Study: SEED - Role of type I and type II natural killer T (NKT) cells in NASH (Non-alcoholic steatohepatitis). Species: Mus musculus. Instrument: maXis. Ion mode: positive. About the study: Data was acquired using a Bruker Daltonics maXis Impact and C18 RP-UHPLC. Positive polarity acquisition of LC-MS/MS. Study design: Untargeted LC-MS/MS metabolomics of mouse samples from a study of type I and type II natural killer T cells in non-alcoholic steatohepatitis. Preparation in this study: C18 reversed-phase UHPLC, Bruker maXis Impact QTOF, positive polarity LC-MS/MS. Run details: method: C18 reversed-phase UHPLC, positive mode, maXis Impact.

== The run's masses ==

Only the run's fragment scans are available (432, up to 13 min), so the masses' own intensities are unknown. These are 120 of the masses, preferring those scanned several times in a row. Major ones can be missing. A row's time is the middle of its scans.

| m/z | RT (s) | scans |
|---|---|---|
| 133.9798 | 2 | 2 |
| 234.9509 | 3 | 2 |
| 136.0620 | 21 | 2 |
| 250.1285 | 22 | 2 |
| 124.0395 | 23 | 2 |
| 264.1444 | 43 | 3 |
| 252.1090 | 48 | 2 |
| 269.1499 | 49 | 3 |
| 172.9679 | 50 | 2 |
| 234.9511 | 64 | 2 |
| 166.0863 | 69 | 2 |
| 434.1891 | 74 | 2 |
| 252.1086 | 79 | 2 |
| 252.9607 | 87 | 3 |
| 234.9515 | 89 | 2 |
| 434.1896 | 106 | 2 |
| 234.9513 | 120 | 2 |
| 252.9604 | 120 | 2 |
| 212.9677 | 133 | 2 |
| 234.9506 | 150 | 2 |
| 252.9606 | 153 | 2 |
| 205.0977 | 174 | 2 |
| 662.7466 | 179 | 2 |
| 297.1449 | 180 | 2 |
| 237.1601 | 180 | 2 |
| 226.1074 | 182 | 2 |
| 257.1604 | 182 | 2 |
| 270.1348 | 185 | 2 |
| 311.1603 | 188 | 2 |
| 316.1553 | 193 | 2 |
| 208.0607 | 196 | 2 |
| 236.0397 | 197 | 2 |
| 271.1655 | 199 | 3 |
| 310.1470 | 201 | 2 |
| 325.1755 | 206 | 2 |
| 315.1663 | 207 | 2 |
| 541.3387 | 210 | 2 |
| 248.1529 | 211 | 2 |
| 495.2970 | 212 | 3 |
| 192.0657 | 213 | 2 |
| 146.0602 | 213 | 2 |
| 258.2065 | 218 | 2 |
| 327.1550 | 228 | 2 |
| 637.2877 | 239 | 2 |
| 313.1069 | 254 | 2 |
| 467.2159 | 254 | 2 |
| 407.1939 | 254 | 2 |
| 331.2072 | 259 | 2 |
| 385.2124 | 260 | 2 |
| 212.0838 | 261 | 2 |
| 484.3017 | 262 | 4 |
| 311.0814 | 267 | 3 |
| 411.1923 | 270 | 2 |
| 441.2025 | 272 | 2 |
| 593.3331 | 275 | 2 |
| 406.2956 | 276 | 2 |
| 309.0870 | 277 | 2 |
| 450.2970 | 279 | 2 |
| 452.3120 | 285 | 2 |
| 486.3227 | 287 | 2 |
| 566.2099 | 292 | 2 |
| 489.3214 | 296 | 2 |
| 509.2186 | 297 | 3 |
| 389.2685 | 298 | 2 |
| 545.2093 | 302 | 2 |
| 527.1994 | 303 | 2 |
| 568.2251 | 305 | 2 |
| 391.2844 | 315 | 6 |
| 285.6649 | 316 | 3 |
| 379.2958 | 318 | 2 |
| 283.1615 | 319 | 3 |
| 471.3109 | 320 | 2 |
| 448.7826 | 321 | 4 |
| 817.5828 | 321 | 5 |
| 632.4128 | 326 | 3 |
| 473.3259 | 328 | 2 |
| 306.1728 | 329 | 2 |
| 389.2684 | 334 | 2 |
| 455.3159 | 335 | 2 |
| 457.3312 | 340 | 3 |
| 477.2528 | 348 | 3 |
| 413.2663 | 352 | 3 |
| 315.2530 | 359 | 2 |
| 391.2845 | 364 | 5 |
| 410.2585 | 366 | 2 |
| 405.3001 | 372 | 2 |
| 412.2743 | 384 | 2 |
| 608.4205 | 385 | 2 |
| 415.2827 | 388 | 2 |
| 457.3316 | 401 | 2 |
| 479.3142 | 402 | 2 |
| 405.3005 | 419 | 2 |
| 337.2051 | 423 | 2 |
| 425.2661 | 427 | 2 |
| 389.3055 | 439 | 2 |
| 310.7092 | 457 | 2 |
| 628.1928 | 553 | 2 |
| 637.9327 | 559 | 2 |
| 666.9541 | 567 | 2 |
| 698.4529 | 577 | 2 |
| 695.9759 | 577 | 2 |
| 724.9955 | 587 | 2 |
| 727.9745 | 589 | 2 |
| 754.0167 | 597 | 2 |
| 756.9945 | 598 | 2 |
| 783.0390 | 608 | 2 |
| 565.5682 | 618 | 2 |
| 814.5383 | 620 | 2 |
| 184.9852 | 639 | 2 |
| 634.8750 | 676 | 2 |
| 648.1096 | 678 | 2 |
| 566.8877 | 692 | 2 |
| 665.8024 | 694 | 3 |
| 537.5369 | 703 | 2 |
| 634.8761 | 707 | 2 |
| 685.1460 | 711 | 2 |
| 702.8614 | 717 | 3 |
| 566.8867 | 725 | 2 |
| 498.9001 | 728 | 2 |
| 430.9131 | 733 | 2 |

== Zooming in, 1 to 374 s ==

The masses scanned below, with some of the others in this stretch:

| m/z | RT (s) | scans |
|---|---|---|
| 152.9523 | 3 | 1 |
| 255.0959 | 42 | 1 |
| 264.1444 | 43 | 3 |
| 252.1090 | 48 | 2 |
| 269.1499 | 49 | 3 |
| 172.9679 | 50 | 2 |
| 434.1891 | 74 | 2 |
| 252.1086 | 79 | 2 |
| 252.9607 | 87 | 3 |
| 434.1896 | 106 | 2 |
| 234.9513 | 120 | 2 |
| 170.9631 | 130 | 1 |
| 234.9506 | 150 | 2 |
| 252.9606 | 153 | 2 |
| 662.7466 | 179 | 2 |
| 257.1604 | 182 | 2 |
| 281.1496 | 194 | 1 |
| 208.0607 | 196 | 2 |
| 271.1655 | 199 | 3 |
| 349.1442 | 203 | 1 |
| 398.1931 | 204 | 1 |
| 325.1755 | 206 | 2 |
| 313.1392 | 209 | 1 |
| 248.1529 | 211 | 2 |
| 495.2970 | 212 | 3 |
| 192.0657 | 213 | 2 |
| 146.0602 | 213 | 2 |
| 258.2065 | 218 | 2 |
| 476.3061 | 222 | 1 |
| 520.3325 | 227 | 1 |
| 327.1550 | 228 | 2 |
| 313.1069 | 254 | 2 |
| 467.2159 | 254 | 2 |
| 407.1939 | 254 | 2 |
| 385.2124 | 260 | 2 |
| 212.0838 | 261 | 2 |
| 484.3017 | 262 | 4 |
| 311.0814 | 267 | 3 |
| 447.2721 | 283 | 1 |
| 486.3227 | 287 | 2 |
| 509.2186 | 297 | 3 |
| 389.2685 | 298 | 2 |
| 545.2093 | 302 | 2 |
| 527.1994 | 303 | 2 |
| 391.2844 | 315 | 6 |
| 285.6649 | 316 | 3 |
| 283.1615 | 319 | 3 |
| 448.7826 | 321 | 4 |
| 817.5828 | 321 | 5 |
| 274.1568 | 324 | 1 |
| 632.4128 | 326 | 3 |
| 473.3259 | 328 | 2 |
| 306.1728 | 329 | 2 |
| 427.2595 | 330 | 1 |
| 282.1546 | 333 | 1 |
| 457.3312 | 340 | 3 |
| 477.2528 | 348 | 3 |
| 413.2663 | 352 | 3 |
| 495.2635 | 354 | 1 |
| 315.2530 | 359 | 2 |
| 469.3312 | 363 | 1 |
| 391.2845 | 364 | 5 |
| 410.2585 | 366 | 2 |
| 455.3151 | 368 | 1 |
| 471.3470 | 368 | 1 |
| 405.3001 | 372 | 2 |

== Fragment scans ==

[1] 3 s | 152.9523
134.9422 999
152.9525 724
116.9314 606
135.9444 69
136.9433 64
Likely inorganic or metal-containing ion. Confidence 0.80.

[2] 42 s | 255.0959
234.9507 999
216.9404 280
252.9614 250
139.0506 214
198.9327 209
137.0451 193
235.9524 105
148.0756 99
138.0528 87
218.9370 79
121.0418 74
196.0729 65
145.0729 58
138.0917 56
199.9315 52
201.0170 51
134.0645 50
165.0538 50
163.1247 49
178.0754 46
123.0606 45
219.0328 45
Small ions: 139.0506 C6H7N2O2+, 138.0917 C8H12NO+.

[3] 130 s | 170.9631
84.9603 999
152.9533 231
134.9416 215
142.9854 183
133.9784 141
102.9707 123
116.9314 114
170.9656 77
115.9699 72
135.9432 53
Likely inorganic or metal-containing ion. Confidence 0.80.

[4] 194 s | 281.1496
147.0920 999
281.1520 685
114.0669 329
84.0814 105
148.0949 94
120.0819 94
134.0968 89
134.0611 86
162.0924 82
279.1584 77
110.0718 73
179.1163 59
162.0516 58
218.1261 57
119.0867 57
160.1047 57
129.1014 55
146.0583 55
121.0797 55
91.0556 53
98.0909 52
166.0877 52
Small ions: 147.0920 C9H11N2+, 134.0968 C9H12N+, 110.0718 C5H8N3+, 84.0814 C5H10N+.

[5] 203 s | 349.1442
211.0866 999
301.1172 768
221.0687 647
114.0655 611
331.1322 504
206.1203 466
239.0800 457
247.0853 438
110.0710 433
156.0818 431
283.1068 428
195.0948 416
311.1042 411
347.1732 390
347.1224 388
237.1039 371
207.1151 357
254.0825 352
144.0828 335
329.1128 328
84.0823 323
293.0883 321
Small ions: 110.0710 C5H8N3+. Often a marker: 110.0710 (histidine immonium); isomers are possible.

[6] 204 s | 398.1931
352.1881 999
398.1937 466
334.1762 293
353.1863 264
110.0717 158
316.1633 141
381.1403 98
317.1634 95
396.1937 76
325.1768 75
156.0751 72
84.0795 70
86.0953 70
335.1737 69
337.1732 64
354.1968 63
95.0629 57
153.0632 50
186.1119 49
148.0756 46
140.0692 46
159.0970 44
Losses from the precursor: CH2O2 to 352.1881, CH2O2 + H2O to 334.1762. Small ions: 110.0717 C5H8N3+. Often a marker: 110.0717 (histidine immonium); isomers are possible. Ranked ion formulas (unconfirmed): C18H28N3O7+ 0.17.

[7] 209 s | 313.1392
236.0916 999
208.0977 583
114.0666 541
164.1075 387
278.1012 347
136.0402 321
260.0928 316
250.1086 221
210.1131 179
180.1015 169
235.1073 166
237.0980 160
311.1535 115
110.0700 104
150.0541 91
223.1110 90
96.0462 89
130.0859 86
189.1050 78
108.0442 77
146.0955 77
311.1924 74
Best ion formula, uncertain: C14H21N2O6+. A better scan would help confirm this. Confidence 0.73.
Peak assignments: m/z 108.0442 C6H6NO+; m/z 130.0859 C6H12NO2+ loss of C8H9NO4; m/z 136.0402 C7H6NO2+ loss of C7H15NO4; m/z 164.1075 C10H14NO+ loss of C4H7NO5; m/z 180.1015 C10H14NO2+ loss of C4H7NO4; m/z 208.0977 C11H14NO3+ loss of C3H7NO3; m/z 210.1131 C11H16NO3+ loss of C3H5NO3; m/z 235.1073 C12H15N2O3+ loss of C2H6O3; m/z 236.0916 C12H14NO4+ loss of C2H7NO2; m/z 260.0928 C14H14NO4+ loss of 2 H2O + NH3

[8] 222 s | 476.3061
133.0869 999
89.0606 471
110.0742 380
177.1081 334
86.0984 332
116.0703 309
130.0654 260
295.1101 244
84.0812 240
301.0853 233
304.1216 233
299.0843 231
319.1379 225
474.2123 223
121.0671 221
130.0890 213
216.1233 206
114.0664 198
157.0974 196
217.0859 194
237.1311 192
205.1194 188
Best ion formula, uncertain: C20H46NO11+.

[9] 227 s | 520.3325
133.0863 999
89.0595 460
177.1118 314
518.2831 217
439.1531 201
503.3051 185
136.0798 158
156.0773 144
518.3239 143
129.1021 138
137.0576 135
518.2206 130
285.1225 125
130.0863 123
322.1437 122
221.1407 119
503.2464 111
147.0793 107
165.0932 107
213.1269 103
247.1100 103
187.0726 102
[M+NH4]+ of C22H46O12, probably undecaethylene glycol, OCCOCCOCCOCCOCCOCCOCCOCCOCCOCCOCCO. Confidence 0.74. Likely class: Organooxygen compounds.
Chance of each structure for C22H46O12 [M+NH4]+: 0.74 undecaethylene glycol, OCCOCCOCCOCCOCCOCCOCCOCCOCCOCCOCCO; 0.26 not listed
Peak assignments: m/z 89.0595 C4H9O2+ (piece *CCOCCO); m/z 133.0863 C6H13O3+ (piece *CCOCCOCCO); m/z 177.1118 C8H17O4+ (piece *CCOCCOCCOCCO); m/z 213.1269 C15H17O+; m/z 221.1407 C13H19NO2+•; m/z 503.3051 C22H47O12+ loss of NH3

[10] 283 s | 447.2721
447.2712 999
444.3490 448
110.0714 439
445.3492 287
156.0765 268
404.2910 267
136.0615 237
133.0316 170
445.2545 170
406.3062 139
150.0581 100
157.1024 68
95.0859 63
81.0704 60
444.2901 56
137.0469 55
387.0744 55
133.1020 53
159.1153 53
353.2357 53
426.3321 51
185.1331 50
Small ions: 156.0765 C6H10N3O2+, 136.0615 C5H6N5+, 110.0714 C5H8N3+, 95.0859 C7H11+, 81.0704 C6H9+. Often a marker: 136.0615 (protonated adenine), 110.0714 (histidine immonium); isomers are possible.

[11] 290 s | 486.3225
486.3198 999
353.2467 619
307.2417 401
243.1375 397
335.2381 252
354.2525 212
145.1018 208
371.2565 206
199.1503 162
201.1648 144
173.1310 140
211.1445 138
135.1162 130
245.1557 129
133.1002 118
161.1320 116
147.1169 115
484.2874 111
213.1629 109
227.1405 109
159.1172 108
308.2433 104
Best ion formula, uncertain: C29H44NO5+. A better scan would help confirm this. Confidence 0.80.
Peak assignments: m/z 135.1162 C10H15+; m/z 145.1018 C11H13+; m/z 147.1169 C11H15+; m/z 159.1172 C12H15+; m/z 161.1320 C12H17+; m/z 201.1648 C15H21+; m/z 243.1375 C16H19O2+; m/z 307.2417 C23H31+ loss of C6H13NO5; m/z 335.2381 C24H31O+ loss of C5H13NO4; m/z 353.2467 C24H33O2+ loss of C5H11NO3; m/z 486.3198 precursor

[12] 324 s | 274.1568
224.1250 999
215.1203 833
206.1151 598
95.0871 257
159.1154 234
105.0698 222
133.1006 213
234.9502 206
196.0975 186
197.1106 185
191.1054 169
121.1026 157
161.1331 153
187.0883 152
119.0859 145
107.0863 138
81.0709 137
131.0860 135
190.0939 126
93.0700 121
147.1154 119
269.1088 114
Small ions: 161.1331 C12H17+, 131.0860 C10H11+, 119.0859 C9H11+, 105.0698 C8H9+, 93.0700 C7H9+.

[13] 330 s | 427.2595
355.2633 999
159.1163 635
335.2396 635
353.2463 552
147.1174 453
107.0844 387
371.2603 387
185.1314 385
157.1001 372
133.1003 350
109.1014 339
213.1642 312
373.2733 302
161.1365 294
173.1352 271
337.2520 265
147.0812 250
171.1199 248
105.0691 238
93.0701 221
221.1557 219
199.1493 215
Small ions: 147.1174 C11H15+, 109.1014 C8H13+, 93.0701 C7H9+.

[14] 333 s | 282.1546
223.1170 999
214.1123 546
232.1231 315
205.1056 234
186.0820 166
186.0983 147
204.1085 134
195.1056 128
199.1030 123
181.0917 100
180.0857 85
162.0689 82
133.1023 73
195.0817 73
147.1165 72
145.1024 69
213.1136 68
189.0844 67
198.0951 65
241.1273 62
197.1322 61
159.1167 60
Losses from the precursor: C6H6 to 204.1085.

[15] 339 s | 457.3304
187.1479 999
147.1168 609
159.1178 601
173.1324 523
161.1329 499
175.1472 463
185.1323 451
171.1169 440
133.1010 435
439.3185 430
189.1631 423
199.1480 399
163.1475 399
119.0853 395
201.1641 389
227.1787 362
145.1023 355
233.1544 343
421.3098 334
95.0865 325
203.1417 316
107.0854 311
Ion C29H45O4+, likely [M+H]+ of C29H44O4; structure open. Confidence 0.85.
Chance of each structure for C29H44O4 [M+H]+: 0.17 30-Norhederagenin, C=C1CCC2(C(=O)O)CCC3(C)C(=CCC4C5(C)CCC(O)C(C)(CO)C5CCC43C)C2C1; 0.83 not listed
Peak assignments: m/z 95.0865 C7H11+; m/z 107.0854 C8H11+; m/z 119.0853 C9H11+; m/z 133.1010 C10H13+; m/z 145.1023 C11H13+; m/z 147.1168 C11H15+; m/z 159.1178 C12H15+; m/z 161.1329 C12H17+; m/z 163.1475 C12H19+; m/z 171.1169 C13H15+; m/z 173.1324 C13H17+; m/z 185.1323 C14H17+; m/z 187.1479 C14H19+; m/z 189.1631 C14H21+; m/z 199.1480 C15H19+; m/z 201.1641 C15H21+; m/z 227.1787 C17H23+; m/z 233.1544 C15H21O2+; m/z 421.3098 C29H41O2+ loss of 2 H2O

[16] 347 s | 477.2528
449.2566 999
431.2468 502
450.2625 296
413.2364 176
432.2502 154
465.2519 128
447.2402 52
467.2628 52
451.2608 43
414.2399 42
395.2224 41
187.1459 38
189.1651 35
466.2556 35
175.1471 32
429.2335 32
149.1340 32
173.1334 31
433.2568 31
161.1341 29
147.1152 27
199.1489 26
Losses from the precursor: CH2O2 to 431.2468, CH2O2 + H2O to 413.2364.

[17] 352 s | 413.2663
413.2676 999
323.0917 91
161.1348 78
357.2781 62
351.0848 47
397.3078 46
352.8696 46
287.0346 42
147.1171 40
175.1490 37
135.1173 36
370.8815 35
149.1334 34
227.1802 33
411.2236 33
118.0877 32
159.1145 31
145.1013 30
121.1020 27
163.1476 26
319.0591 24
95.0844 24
Ion C24H38NaO4+, likely [M+Na]+ of C24H38O4; structure open.

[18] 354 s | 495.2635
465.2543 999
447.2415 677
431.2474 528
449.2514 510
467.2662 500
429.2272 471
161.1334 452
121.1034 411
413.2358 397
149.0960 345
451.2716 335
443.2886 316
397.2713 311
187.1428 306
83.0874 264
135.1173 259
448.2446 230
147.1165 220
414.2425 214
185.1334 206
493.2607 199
Losses from the precursor: CH2O to 465.2543, CH2O2 + H2O to 431.2474. Small ions: 149.0960 C10H13O+, 147.1165 C11H15+, 135.1173 C10H15+.

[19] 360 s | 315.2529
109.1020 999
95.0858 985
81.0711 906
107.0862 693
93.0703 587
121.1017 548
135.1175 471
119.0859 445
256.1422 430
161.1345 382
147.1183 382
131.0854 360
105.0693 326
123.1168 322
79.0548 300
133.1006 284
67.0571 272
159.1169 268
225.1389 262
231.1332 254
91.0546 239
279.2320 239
Ion C18H35O4+, likely [M+H]+ of C18H34O4; structure open. Confidence 0.85.
Peak assignments: m/z 79.0548 C6H7+; m/z 91.0546 C7H7+; m/z 93.0703 C7H9+; m/z 95.0858 C7H11+; m/z 105.0693 C8H9+; m/z 107.0862 C8H11+; m/z 109.1020 C8H13+; m/z 119.0859 C9H11+; m/z 121.1017 C9H13+; m/z 123.1168 C9H15+ loss of C9H20O4; m/z 131.0854 C10H11+; m/z 133.1006 C10H13+; m/z 135.1175 C10H15+; m/z 159.1169 C12H15+; m/z 279.2320 C18H31O2+ loss of 2 H2O

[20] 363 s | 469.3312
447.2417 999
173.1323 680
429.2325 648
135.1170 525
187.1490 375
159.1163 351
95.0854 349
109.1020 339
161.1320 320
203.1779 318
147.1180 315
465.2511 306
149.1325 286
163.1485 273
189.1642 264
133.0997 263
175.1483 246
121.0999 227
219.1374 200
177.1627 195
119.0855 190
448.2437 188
The ion is C30H45O4+. Confidence 0.98. Likely class: Prenol lipids.
Peak assignments: m/z 95.0854 C7H11+; m/z 109.1020 C8H13+; m/z 119.0855 C9H11+; m/z 135.1170 C10H15+; m/z 149.1325 C11H17+; m/z 159.1163 C12H15+; m/z 161.1320 C12H17+; m/z 163.1485 C12H19+; m/z 173.1323 C13H17+; m/z 175.1483 C13H19+; m/z 187.1490 C14H19+; m/z 189.1642 C14H21+; m/z 219.1374 C14H19O2+

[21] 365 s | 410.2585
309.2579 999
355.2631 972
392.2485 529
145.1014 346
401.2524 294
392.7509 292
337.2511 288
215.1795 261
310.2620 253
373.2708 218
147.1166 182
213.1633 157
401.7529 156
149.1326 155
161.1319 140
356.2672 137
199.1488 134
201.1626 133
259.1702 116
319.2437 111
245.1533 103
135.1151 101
Losses from the precursor: H2O to 392.2485. Small ions: 149.1326 C11H17+, 147.1166 C11H15+, 145.1014 C11H13+.

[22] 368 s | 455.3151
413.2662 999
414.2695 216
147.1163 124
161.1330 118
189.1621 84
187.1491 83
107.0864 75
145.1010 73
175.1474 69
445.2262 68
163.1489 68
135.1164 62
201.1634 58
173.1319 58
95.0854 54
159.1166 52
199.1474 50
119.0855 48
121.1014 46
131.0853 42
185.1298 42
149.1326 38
Best ion formula, uncertain: C29H43O4+. A better scan would help confirm this.

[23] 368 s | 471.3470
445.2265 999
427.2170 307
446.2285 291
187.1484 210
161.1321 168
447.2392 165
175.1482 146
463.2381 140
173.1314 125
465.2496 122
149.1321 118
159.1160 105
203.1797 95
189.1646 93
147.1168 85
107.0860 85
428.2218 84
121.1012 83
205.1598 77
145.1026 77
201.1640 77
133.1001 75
The ion is C30H47O4+. Much of the strong signal is not assigned to this ion.

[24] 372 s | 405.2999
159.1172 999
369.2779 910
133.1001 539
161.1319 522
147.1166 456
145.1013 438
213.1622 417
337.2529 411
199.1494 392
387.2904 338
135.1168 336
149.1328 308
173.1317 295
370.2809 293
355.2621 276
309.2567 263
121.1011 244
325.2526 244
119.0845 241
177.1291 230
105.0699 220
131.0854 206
Ion C25H41O4+, likely [M+H]+ of C25H40O4; structure open. Confidence 0.95. Likely class: Steroids and steroid derivatives.
Chance of each structure for C25H40O4 [M+H]+: 0.24 COC(=O)CCC(C)C1CCC2C3C(=O)CC4CC(O)CCC4(C)C3CCC12C; 0.08 COC(=O)CCC(C)C1CCC2C3CC(=O)C4CC(O)CCC4(C)C3CCC12C; 0.68 not listed
Peak assignments: m/z 105.0699 C8H9+; m/z 121.1011 C9H13+; m/z 131.0854 C10H11+; m/z 135.1168 C10H15+; m/z 145.1013 C11H13+; m/z 147.1166 C11H15+; m/z 149.1328 C11H17+; m/z 159.1172 C12H15+; m/z 161.1319 C12H17+; m/z 173.1317 C13H17+; m/z 325.2526 C23H33O+; m/z 337.2529 C24H33O+; m/z 369.2779 C25H37O2+ loss of 2 H2O; m/z 387.2904 C25H39O3+ loss of H2O

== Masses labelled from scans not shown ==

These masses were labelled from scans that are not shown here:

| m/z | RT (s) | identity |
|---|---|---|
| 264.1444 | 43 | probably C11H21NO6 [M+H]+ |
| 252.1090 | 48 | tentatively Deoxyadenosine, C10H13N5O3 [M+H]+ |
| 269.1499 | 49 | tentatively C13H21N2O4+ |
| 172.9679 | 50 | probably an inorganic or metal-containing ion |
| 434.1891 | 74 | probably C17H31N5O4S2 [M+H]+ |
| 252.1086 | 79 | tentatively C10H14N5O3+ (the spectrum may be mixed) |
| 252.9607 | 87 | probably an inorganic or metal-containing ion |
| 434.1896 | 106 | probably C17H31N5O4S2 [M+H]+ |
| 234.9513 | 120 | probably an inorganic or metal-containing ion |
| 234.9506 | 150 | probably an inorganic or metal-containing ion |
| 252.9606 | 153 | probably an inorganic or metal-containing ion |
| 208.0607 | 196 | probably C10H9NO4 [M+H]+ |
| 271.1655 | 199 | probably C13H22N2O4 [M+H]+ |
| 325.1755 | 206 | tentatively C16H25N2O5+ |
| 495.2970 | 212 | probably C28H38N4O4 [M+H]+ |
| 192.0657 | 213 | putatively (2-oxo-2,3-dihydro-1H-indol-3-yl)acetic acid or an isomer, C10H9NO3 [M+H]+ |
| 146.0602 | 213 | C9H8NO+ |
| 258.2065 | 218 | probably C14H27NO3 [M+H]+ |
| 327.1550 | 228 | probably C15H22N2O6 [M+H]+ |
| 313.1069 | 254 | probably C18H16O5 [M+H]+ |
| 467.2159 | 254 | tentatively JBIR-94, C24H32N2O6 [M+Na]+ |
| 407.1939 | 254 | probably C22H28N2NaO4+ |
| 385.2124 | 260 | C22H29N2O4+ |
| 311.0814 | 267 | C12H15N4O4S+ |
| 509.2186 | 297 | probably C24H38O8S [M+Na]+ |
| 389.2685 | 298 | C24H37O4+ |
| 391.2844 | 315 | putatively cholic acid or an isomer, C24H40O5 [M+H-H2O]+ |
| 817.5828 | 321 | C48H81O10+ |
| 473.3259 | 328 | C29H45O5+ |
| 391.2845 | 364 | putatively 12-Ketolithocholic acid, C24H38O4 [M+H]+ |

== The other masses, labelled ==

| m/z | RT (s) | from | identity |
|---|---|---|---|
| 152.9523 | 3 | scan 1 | probably an inorganic or metal-containing ion |
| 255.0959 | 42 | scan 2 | unknown |
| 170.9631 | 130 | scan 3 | probably an inorganic or metal-containing ion |
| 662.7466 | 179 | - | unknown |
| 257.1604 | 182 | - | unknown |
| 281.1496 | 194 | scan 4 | unknown |
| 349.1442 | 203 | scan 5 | unknown |
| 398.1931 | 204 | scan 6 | unknown |
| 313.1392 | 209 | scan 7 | tentatively C14H21N2O6+ |
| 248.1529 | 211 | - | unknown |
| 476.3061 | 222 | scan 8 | tentatively C20H46NO11+ |
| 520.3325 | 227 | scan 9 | likely undecaethylene glycol, C22H46O12 [M+NH4]+, usually a lab contaminant |
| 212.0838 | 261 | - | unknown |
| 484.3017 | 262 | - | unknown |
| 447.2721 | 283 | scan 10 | unknown |
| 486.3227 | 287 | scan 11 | tentatively C29H44NO5+ |
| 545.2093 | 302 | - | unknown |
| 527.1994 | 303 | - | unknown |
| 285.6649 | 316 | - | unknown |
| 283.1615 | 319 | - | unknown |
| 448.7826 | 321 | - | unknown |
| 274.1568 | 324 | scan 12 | unknown |
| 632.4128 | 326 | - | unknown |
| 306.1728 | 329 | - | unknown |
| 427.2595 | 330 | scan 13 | unknown |
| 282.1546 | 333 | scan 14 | unknown |
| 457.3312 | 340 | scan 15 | probably C29H44O4 [M+H]+ |
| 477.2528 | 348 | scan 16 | unknown |
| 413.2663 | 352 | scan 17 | probably C24H38O4 [M+Na]+ |
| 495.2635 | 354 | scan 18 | unknown |
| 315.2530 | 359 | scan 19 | probably C18H34O4 [M+H]+ |
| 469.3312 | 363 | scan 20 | C30H45O4+ |
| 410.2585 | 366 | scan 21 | unknown |
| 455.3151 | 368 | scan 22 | tentatively C29H43O4+ |
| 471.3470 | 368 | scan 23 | probably C30H47O4+ (the spectrum may be mixed) |
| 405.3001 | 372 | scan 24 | probably C25H40O4 [M+H]+ |